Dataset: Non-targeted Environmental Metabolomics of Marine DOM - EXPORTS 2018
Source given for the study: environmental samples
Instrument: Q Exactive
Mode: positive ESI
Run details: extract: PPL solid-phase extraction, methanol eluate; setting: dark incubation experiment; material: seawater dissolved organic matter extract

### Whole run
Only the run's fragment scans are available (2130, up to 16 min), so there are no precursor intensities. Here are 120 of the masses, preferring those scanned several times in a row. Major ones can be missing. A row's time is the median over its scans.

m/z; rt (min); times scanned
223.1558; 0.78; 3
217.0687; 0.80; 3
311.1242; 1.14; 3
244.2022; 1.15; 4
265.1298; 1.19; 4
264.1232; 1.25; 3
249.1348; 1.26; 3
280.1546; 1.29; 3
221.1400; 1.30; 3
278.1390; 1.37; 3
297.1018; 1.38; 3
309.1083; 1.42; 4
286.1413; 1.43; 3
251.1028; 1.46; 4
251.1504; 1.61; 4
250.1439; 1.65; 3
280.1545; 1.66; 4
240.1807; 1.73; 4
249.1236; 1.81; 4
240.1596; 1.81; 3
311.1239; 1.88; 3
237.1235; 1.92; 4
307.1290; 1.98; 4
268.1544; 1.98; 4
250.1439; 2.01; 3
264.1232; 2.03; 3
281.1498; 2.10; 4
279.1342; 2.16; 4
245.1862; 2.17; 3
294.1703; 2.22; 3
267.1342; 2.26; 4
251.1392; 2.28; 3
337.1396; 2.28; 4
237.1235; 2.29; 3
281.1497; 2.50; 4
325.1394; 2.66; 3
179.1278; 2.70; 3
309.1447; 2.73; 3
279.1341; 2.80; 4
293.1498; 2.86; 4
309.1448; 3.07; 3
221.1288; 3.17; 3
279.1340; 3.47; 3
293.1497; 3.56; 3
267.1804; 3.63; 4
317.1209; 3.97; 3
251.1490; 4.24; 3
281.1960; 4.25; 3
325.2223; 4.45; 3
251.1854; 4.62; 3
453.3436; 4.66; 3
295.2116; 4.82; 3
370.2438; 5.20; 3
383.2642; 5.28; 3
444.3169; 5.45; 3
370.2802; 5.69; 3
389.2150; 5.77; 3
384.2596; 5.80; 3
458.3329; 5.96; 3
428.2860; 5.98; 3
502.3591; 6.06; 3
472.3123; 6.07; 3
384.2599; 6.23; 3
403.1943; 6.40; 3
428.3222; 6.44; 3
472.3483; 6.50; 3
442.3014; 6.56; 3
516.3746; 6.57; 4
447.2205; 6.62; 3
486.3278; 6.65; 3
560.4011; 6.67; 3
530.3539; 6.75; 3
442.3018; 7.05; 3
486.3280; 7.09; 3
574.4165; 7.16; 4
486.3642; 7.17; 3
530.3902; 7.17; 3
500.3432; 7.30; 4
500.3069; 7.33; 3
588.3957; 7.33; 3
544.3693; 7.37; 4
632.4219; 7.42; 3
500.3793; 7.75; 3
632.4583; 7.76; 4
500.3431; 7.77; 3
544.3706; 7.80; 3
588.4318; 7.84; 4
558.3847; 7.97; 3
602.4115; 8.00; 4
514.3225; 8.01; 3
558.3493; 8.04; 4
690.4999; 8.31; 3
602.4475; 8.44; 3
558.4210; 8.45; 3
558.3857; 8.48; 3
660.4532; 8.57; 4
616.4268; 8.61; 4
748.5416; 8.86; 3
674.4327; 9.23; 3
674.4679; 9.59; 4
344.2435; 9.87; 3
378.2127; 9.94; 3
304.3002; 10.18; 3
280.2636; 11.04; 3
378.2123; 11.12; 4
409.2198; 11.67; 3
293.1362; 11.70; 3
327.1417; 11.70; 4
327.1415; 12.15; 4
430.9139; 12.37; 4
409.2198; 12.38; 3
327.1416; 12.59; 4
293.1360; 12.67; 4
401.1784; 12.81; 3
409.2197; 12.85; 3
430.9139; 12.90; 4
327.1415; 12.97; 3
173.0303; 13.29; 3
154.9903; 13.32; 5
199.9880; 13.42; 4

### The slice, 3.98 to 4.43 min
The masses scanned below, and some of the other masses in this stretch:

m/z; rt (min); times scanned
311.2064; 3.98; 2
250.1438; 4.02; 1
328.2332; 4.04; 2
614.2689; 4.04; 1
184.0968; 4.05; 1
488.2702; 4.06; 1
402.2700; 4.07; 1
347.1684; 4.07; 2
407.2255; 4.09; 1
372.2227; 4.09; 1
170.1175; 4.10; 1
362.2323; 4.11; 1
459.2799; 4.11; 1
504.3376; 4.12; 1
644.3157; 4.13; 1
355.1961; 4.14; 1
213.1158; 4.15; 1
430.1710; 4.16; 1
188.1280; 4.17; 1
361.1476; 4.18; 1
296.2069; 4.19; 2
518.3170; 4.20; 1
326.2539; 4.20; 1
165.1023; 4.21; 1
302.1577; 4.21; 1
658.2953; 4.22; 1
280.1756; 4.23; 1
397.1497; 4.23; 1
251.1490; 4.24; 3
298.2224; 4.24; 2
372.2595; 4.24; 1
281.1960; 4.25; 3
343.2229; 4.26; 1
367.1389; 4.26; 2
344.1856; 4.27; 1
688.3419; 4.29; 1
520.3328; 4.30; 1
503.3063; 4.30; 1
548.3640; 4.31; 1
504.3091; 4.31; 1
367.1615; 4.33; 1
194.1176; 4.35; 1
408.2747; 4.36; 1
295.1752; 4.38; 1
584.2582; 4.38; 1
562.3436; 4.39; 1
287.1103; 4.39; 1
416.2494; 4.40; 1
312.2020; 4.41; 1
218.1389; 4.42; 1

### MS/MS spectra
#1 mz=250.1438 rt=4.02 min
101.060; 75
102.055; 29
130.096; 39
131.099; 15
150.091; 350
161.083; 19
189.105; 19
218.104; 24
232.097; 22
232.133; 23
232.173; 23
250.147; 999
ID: Candidate ion formulas, none certain: C14H20NO3+ 0.91. The first would be C14H19NO3 as [M+H]+. Under C14H20NO3+: fragments: 232.133 C14H18NO2+, 150.091 C9H12NO+, 102.055 C4H8NO2+, 101.060 C5H9O2+. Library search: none.

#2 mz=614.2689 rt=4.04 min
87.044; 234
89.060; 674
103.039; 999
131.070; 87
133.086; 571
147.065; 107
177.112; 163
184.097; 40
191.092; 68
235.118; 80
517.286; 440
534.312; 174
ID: Precursor loses SO3 to 534.312. Small ions: 147.065 C6H11O4+, 133.086 C6H13O3+, 131.070 C6H11O3+, 103.039 C4H7O3+, 89.060 C4H9O2+, 87.044 C4H7O2+. Possible markers: 133.086 (polyethylene glycol unit), 89.060 (polyethylene glycol unit). Candidate ion formulas, none certain: C22H48NO16S+ 0.10. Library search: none.

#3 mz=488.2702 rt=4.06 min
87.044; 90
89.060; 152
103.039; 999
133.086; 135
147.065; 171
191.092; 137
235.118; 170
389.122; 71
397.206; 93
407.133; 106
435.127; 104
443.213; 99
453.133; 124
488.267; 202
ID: Tentative composition C20H42NO12+.
Chance of each structure for C20H38O12 [M+NH4]+:
- 0.09 COC(=O)CCOCCOCCOCCOCCOCCOCCOCCOCC(=O)O
- 0.08 O=C(O)CCOCCOCCOCCOCCOCCOCCOCCOCCC(=O)O
- 0.83 other
Annotated peaks:
- 87.044 C4H7O2+
- 89.060 C4H9O2+
- 103.039 C4H7O3+
- 133.086 C6H13O3+
- 147.065 C6H11O4+
- 191.092 C8H15O5+
- 235.118 C10H19O6+
- 443.213 C18H35O12+ (loss of C2H7N)
- 488.267 C20H42NO12+ precursor

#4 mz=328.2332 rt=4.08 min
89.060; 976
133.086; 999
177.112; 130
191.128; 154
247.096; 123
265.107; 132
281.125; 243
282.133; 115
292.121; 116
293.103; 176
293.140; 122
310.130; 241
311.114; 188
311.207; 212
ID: Tentative composition C14H34NO7+.
Annotated peaks:
- 89.060 C4H9O2+
- 133.086 C6H13O3+
- 177.112 C8H17O4+
- 311.207 C14H31O7+ (loss of NH3)

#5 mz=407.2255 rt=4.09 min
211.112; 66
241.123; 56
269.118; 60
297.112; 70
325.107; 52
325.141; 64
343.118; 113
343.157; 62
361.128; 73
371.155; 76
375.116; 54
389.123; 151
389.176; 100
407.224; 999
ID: Tentative composition C17H36NaO9+. Another ion of the same compound would help confirm this.

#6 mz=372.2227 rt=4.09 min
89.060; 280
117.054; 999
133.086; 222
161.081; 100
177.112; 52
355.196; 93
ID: [M+NH4]+ of C15H30O9, probably COC(=O)COCCOCCOCCOCCOCCOCCO. Likely class: Carboxylic acids and derivatives.
Chance of each structure for C15H30O9 [M+NH4]+:
- 0.73 COC(=O)COCCOCCOCCOCCOCCOCCO
- 0.05 O=C(O)CCOCCOCCOCCOCCOCCOCCO
- 0.22 other
Annotated peaks:
- 89.060 C4H9O2+ (piece *CCOCCO)
- 117.054 C5H9O3+
- 133.086 C6H13O3+ (piece *CCOCCOCCO)
- 161.081 C7H13O4+
- 177.112 C8H17O4+ (piece *CCOCCOCCOCCO)
- 355.196 C15H31O9+ (loss of NH3)

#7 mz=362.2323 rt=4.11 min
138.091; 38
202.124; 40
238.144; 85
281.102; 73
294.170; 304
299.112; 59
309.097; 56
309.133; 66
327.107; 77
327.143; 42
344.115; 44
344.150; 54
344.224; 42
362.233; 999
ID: C21H32NO4+; most likely C21H31NO4 as [M+H]+. No structure assigned.

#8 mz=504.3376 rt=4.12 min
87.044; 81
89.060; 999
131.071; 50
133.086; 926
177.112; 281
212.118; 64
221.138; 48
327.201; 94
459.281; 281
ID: [M+NH4]+ of C22H46O11; best candidate, uncertain: CCOCCOCCOCCOCCOCCOCCOCCOCCOCCOCCO. Likely class: Organooxygen compounds.
Chance of each structure for C22H46O11 [M+NH4]+:
- 0.54 CCOCCOCCOCCOCCOCCOCCOCCOCCOCCOCCO
- 0.03 OCCOCCOCCOCCOCCCCOCCOCCOCCOCCOCCO
- 0.43 other
Annotated peaks:
- 87.044 C4H7O2+
- 89.060 C4H9O2+
- 131.071 C6H11O3+
- 133.086 C6H13O3+
- 177.112 C8H17O4+
- 221.138 C10H21O5+
- 327.201 C14H31O8+
- 459.281 C20H43O11+ (loss of C2H7N)

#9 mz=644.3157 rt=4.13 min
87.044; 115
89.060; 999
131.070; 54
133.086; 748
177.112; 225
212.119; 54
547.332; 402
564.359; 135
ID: [M+NH4]+ of C24H50O16S; best candidate, uncertain: O=S(=O)(O)OCCOCCOCCOCCOCCOCCOCCOCCOCCOCCOCCOCCO.
Chance of each structure for C24H50O16S [M+NH4]+:
- 0.64 O=S(=O)(O)OCCOCCOCCOCCOCCOCCOCCOCCOCCOCCOCCOCCO
- 0.36 other
Annotated peaks:
- 87.044 C4H7O2+
- 89.060 C4H9O2+
- 131.070 C6H11O3+
- 133.086 C6H13O3+
- 177.112 C8H17O4+
- 547.332 C24H51O13+ (loss of H3NO3S)

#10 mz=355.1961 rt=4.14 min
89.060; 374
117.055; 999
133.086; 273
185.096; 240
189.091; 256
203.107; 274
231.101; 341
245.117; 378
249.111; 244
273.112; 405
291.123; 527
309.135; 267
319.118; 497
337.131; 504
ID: Elutes with scan 6, and together they fit one molecule, C15H30O9, as [M+NH4]+ there and [M+H]+ here. The ion is then C15H31O9+.

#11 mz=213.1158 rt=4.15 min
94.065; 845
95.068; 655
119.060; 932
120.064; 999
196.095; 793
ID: Small ions: 94.065 C6H8N+. No formula scored well. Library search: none.

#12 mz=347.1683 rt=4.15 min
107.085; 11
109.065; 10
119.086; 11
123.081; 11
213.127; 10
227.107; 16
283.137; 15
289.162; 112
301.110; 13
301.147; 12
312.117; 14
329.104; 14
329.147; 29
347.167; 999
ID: Small ions: 123.081 C8H11O+, 119.086 C9H11+, 109.065 C7H9O+, 107.085 C8H11+. No formula scored well. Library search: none.

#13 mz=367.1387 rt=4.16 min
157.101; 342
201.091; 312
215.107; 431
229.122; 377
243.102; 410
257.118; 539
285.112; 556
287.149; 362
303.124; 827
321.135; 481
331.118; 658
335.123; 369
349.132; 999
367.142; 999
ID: Precursor loses 2 H2O to 331.118. Small ions: 157.101 C12H13+. No formula scored well. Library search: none.

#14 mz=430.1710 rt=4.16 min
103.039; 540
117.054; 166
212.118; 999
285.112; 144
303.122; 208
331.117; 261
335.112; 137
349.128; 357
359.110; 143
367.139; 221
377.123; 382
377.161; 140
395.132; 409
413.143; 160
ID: C19H28NO10+; most likely C19H24O10 as [M+NH4]+. No structure assigned.
Annotated peaks:
- 103.039 C4H7O3+
- 117.054 C5H9O3+
- 285.112 C17H17O4+
- 303.122 C17H19O5+
- 331.117 C18H19O6+
- 335.112 C17H19O7+
- 349.128 C18H21O7+
- 367.139 C18H23O8+ (loss of CH5NO2)
- 377.123 C19H21O8+ (loss of 2 H2O + NH3)
- 413.143 C19H25O10+ (loss of NH3)

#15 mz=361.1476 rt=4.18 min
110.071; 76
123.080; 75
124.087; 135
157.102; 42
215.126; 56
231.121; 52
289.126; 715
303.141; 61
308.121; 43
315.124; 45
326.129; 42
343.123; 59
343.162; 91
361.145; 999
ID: Small ions: 157.102 C12H13+, 124.087 C6H10N3+, 110.071 C5H8N3+. No formula scored well. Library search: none.

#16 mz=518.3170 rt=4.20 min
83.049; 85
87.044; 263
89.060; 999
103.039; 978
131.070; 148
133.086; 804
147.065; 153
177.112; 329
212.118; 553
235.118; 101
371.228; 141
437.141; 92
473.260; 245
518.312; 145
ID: C22H48NO12+; most likely C22H44O12 as [M+NH4]+. No structure assigned.
Chance of each structure for C22H44O12 [M+NH4]+:
- 0.20 CCOC(=O)COCCOCCOCCOCCOCCOCCOCCOCCOCCO (in silico)
- 0.03 COC(=O)CCOCCOCCOCCOCCOCCOCCOCCOCCOCCO
- 0.77 other
Annotated peaks:
- 83.049 C5H7O+
- 87.044 C4H7O2+
- 89.060 C4H9O2+
- 103.039 C4H7O3+
- 131.070 C6H11O3+
- 133.086 C6H13O3+
- 147.065 C6H11O4+
- 177.112 C8H17O4+
- 235.118 C10H19O6+
- 371.228 C16H35O9+
- 473.260 C20H41O12+ (loss of C2H7N)
- 518.312 C22H48NO12+ precursor

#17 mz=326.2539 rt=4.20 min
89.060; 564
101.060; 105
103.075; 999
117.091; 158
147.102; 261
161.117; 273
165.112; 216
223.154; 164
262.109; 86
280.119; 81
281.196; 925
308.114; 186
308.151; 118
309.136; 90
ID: Tentative composition C15H36NO6+.
Annotated peaks:
- 89.060 C4H9O2+
- 101.060 C5H9O2+
- 103.075 C5H11O2+
- 117.091 C6H13O2+
- 147.102 C7H15O3+
- 161.117 C8H17O3+
- 165.112 C7H17O4+
- 223.154 C10H23O5+
- 281.196 C13H29O6+ (loss of C2H7N)

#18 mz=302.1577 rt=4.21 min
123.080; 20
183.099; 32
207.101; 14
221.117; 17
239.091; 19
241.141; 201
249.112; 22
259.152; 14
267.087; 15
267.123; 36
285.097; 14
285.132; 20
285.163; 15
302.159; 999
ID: C12H25NNaO6+; most likely C12H25NO6 as [M+Na]+. No structure assigned. Another ion of the same compound would help confirm this.
Annotated peaks:
- 123.080 C8H11O+
- 183.099 C8H16NaO3+
- 207.101 C12H15O3+
- 241.141 C11H22NaO4+ (loss of CH3NO2)
- 259.152 C11H24NaO5+ (loss of HNCO)
- 302.159 C12H25NNaO6+ precursor

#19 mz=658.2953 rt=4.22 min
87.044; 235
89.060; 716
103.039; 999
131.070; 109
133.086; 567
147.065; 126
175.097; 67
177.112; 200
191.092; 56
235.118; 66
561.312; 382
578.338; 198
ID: Precursor loses SO3 to 578.338. Small ions: 147.065 C6H11O4+, 133.086 C6H13O3+, 131.070 C6H11O3+, 103.039 C4H7O3+, 89.060 C4H9O2+, 87.044 C4H7O2+. Possible markers: 133.086 (polyethylene glycol unit), 89.060 (polyethylene glycol unit). No formula scored well. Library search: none.

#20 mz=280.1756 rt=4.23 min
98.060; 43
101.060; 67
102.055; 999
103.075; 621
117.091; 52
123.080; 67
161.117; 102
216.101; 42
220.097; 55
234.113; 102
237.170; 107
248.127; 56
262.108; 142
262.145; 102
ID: Appears at about the same time as scan 18, and together they fit one molecule, C12H25NO6, as [M+Na]+ there and [M+H]+ here. The ion is then C12H26NO6+.
Annotated peaks:
- 98.060 C5H8NO+
- 101.060 C5H9O2+
- 102.055 C4H8NO2+
- 103.075 C5H11O2+
- 117.091 C6H13O2+
- 123.080 C8H11O+
- 161.117 C8H17O3+
- 237.170 C11H25O5+ (loss of HNCO)

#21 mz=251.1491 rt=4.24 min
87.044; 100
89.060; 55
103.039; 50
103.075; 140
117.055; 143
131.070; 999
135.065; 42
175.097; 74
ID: C11H23O6+; most likely C11H22O6 as [M+H]+. No structure assigned.
Annotated peaks:
- 87.044 C4H7O2+
- 89.060 C4H9O2+
- 103.039 C4H7O3+
- 103.075 C5H11O2+
- 117.055 C5H9O3+
- 131.070 C6H11O3+
- 135.065 C5H11O4+
- 175.097 C8H15O4+ (loss of C3H8O2)

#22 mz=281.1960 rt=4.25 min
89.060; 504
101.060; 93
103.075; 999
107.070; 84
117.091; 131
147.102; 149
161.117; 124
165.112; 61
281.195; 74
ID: Ion formula C13H29O6+; adduct and structure open. Likely class: Organooxygen compounds.
Annotated peaks:
- 89.060 C4H9O2+
- 101.060 C5H9O2+
- 103.075 C5H11O2+
- 107.070 C4H11O3+
- 117.091 C6H13O2+
- 147.102 C7H15O3+
- 161.117 C8H17O3+
- 165.112 C7H17O4+
- 281.195 C13H29O6+ precursor

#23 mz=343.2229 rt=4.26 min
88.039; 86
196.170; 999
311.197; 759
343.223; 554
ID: Tentative composition C17H31N2O5+. This scan alone may not settle the call.
Annotated peaks:
- 88.039 C3H6NO2+
- 196.170 C12H22NO+
- 311.197 C16H27N2O4+ (loss of CH4O)
- 343.223 C17H31N2O5+ precursor

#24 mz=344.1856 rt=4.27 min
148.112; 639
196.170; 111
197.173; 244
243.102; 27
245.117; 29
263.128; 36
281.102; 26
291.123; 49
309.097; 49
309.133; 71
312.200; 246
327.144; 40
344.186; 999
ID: Tentative composition C20H26NO4+.
Annotated peaks:
- 148.112 C10H14N+
- 196.170 C12H22NO+
- 243.102 C15H15O3+
- 245.117 C15H17O3+ (loss of C5H9NO)
- 263.128 C15H19O4+ (loss of C5H7N)
- 344.186 C20H26NO4+ precursor

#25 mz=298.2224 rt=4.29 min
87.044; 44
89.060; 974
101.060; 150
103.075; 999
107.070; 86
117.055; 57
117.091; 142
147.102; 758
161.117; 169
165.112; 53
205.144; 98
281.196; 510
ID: C13H32NO6+; most likely C13H28O6 as [M+NH4]+. No structure assigned.
Chance of each structure for C13H28O6 [M+NH4]+:
- 0.09 OCCCOCCCOCCCOCCOCCO (in silico)
- 0.03 OCCCOCC(COCCCO)COCCCO
- 0.03 COCCOCCCOCCOCCOCCOC (in silico)
- 0.03 OCCCOCCCOCCOCCOCCCO (in silico)
- 0.82 other
Annotated peaks:
- 87.044 C4H7O2+
- 89.060 C4H9O2+
- 101.060 C5H9O2+
- 103.075 C5H11O2+
- 107.070 C4H11O3+
- 117.055 C5H9O3+
- 117.091 C6H13O2+
- 147.102 C7H15O3+
- 161.117 C8H17O3+
- 165.112 C7H17O4+
- 205.144 C10H21O4+
- 281.196 C13H29O6+ (loss of NH3)

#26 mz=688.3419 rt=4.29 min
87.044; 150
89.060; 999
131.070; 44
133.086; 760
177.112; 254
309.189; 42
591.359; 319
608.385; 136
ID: Tentative composition C26H58NO17S+.
Chance of each structure for C26H54O17S [M+NH4]+:
- 0.49 O=S(=O)(O)OCCOCCOCCOCCOCCOCCOCCOCCOCCOCCOCCOCCOCCO
- 0.51 other
Annotated peaks:
- 87.044 C4H7O2+
- 89.060 C4H9O2+
- 131.070 C6H11O3+
- 133.086 C6H13O3+
- 177.112 C8H17O4+
- 591.359 C26H55O14+ (loss of H3NO3S)

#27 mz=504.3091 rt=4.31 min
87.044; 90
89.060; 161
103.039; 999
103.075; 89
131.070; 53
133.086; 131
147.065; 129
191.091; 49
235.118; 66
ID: [M+H]+ of C22H46O12, probably undecaethylene glycol, OCCOCCOCCOCCOCCOCCOCCOCCOCCOCCOCCO. What was isolated is the M+1 isotope of that ion.

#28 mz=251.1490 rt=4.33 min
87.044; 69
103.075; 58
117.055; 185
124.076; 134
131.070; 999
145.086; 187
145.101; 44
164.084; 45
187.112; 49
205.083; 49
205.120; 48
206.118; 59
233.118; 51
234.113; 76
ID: C11H23O6+; most likely C11H22O6 as [M+H]+. No structure assigned.
Annotated peaks:
- 87.044 C4H7O2+
- 103.075 C5H11O2+
- 117.055 C5H9O3+
- 131.070 C6H11O3+
- 145.086 C7H13O3+

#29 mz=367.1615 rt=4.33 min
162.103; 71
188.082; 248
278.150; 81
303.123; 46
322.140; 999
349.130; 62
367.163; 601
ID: Tentative composition C16H23N4O6+. This scan alone may not settle the call.
Annotated peaks:
- 162.103 C9H12N3+
- 188.082 C10H10N3O+
- 278.150 C14H20N3O3+ (loss of C2H3NO3)
- 322.140 C15H20N3O5+ (loss of CH3NO)
- 367.163 C16H23N4O6+ precursor

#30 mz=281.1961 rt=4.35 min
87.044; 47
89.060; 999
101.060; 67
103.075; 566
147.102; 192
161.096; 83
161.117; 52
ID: Comes out with scan 25, and the two masses fit one molecule, C13H28O6, as [M+NH4]+ there and [M+H]+ here. The ion is then C13H29O6+.
Annotated peaks:
- 87.044 C4H7O2+
- 89.060 C4H9O2+
- 101.060 C5H9O2+
- 103.075 C5H11O2+
- 147.102 C7H15O3+
- 161.117 C8H17O3+

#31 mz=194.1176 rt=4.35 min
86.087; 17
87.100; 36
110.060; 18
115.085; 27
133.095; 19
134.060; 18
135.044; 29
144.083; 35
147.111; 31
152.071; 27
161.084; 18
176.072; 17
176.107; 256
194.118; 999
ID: C11H16NO2+; most likely C11H15NO2 as [M+H]+. No structure assigned.
Annotated peaks:
- 110.060 C6H8NO+ (loss of C5H8O)
- 134.060 C8H8NO+ (loss of C3H8O)
- 135.044 C8H7O2+ (loss of C3H9N)
- 152.071 C8H10NO2+ (loss of C3H6)
- 176.107 C11H14NO+ (loss of H2O)
- 194.118 C11H16NO2+ precursor

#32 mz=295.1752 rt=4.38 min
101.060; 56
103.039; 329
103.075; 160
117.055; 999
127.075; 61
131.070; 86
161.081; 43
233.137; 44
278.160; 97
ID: C13H27O7+; most likely C13H26O7 as [M+H]+. No structure assigned.
Annotated peaks:
- 101.060 C5H9O2+
- 103.039 C4H7O3+
- 103.075 C5H11O2+
- 117.055 C5H9O3+
- 127.075 C7H11O2+
- 131.070 C6H11O3+
- 161.081 C7H13O4+

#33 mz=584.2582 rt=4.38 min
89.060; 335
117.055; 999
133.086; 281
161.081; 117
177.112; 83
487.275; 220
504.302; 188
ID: C21H46NO15S+; most likely C21H42O15S as [M+NH4]+. No structure assigned.
Chance of each structure for C21H42O15S [M+NH4]+:
- 0.16 COC(=O)COCCOCCOCCOCCOCCOCCOCCOCCOCCOS(=O)(=O)O (in silico)
- 0.84 other
Annotated peaks:
- 89.060 C4H9O2+
- 117.055 C5H9O3+
- 133.086 C6H13O3+
- 161.081 C7H13O4+
- 177.112 C8H17O4+
- 487.275 C21H43O12+ (loss of H3NO3S)
- 504.302 C21H46NO12+ (loss of SO3)

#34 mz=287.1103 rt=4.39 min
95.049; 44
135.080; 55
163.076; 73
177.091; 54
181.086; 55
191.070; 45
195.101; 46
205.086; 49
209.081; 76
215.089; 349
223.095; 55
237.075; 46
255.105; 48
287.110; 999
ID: Precursor loses CH2O2 + H2O to 223.095. Candidate ion formulas, none certain: C11H20NaO7+ 0.64; C17H19O2S+ 0.26. The first would be C11H20O7 as [M+Na]+. Under C11H20NaO7+: fragments: 215.089 C8H16NaO5+, 209.081 C11H13O4+, 195.101 C11H15O3+, 191.070 C11H11O3+, 181.086 C10H13O3+, 163.076 C10H11O2+, 135.080 C9H11O+, 95.049 C6H7O+. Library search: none.

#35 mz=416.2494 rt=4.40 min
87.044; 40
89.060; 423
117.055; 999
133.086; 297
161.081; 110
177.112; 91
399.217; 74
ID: [M+NH4]+ of C17H34O10; a weak lead is COC(=O)COCCOCCOCCOCCOCCOCCOCCO or something close to it. Likely class: Carboxylic acids and derivatives.
Chance of each structure for C17H34O10 [M+NH4]+:
- 0.38 COC(=O)COCCOCCOCCOCCOCCOCCOCCO
- 0.62 other
Annotated peaks:
- 87.044 C4H7O2+
- 89.060 C4H9O2+
- 117.055 C5H9O3+
- 133.086 C6H13O3+
- 161.081 C7H13O4+
- 177.112 C8H17O4+

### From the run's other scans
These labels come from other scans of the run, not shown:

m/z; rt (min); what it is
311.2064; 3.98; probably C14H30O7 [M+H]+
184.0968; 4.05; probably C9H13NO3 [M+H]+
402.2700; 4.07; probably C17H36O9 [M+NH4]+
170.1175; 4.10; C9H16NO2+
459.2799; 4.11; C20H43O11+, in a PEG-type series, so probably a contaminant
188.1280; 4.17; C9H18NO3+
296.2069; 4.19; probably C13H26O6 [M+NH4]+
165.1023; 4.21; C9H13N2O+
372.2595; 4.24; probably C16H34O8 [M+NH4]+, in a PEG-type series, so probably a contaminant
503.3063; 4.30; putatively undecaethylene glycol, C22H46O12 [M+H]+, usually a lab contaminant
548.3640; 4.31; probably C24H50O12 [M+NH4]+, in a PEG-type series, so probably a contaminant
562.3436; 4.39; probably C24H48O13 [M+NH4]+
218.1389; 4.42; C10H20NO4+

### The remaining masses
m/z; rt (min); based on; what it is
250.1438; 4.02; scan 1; unknown
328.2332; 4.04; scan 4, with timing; probably [M+NH4]+ of the molecule that gives 311.2064 (C14H30O7)
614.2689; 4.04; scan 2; unknown
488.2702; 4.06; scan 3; tentatively C20H42NO12+
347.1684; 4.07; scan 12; unknown
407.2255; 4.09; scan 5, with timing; probably [M+Na]+ of the molecule that gives 402.2700 (C17H36O9)
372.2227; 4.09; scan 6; likely COC(=O)COCCOCCOCCOCCOCCOCCO, C15H30O9 [M+NH4]+, usually a lab contaminant
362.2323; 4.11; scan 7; probably C21H31NO4 [M+H]+
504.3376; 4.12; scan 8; tentatively CCOCCOCCOCCOCCOCCOCCOCCOCCOCCOCCO, C22H46O11 [M+NH4]+, usually a lab contaminant
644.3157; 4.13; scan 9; tentatively O=S(=O)(O)OCCOCCOCCOCCOCCOCCOCCOCCOCCOCCOCCOCCO, C24H50O16S [M+NH4]+, usually a lab contaminant
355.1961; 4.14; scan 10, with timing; probably [M+H]+ of the molecule that gives 372.2227 (likely COC(=O)COCCOCCOCCOCCOCCOCCO), usually a lab contaminant
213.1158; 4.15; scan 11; unknown
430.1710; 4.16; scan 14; probably C19H24O10 [M+NH4]+
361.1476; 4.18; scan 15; unknown
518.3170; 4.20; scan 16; probably C22H44O12 [M+NH4]+
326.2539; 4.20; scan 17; tentatively C15H36NO6+
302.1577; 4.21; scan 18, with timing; probably [M+Na]+ of the molecule that gives 280.1756 (C12H25NO6)
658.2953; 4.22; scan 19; unknown
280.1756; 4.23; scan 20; probably C12H25NO6 [M+H]+
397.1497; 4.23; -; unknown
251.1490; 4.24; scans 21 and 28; probably C11H22O6 [M+H]+
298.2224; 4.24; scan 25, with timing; probably [M+NH4]+ of the molecule that gives 281.1960 (C13H28O6)
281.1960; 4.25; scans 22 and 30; probably C13H28O6 [M+H]+
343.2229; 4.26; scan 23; tentatively C17H31N2O5+
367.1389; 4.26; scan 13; unknown
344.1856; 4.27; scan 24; tentatively C20H26NO4+
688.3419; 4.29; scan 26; tentatively C26H58NO17S+, in a PEG-type series, so probably a contaminant
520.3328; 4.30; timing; probably [M+NH4]+ of the molecule that gives 503.3063 (putatively undecaethylene glycol), usually a lab contaminant
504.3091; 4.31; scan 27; perhaps an isotope peak of C22H47O12+
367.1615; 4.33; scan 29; tentatively C16H23N4O6+
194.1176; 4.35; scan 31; probably C11H15NO2 [M+H]+
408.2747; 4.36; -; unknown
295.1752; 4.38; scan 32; probably C13H26O7 [M+H]+
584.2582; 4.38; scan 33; probably C21H42O15S [M+NH4]+
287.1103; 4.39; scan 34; unknown
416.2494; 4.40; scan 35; tentatively COC(=O)COCCOCCOCCOCCOCCOCCOCCO or an isomer, C17H34O10 [M+NH4]+, usually a lab contaminant
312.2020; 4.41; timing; probably [M+NH4]+ of the molecule that gives 295.1752 (C13H26O7)

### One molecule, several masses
- At 3.98 min, 2 masses probably come from one molecule, C14H30O7: 311.2064 [M+H]+ and 328.2332 [M+NH4]+.
- At 4.07 min, 2 masses probably come from one molecule, C17H36O9: 402.2700 [M+NH4]+ and 407.2255 [M+Na]+.
- At 4.09 min, 2 masses probably come from one molecule, likely COC(=O)COCCOCCOCCOCCOCCOCCO (C15H30O9), usually a lab contaminant: 372.2227 [M+NH4]+ and 355.1961 [M+H]+.
- At 4.23 min, 2 masses probably come from one molecule, C12H25NO6: 280.1756 [M+H]+ and 302.1577 [M+Na]+.
- At 4.25 min, 2 masses probably come from one molecule, C13H28O6: 281.1960 [M+H]+ and 298.2224 [M+NH4]+.
- At 4.30 min, 2 masses probably come from one molecule, putatively undecaethylene glycol (C22H46O12), usually a lab contaminant: 503.3063 [M+H]+ and 520.3328 [M+NH4]+.
- At 4.38 min, 2 masses probably come from one molecule, C13H26O7: 295.1752 [M+H]+ and 312.2020 [M+NH4]+.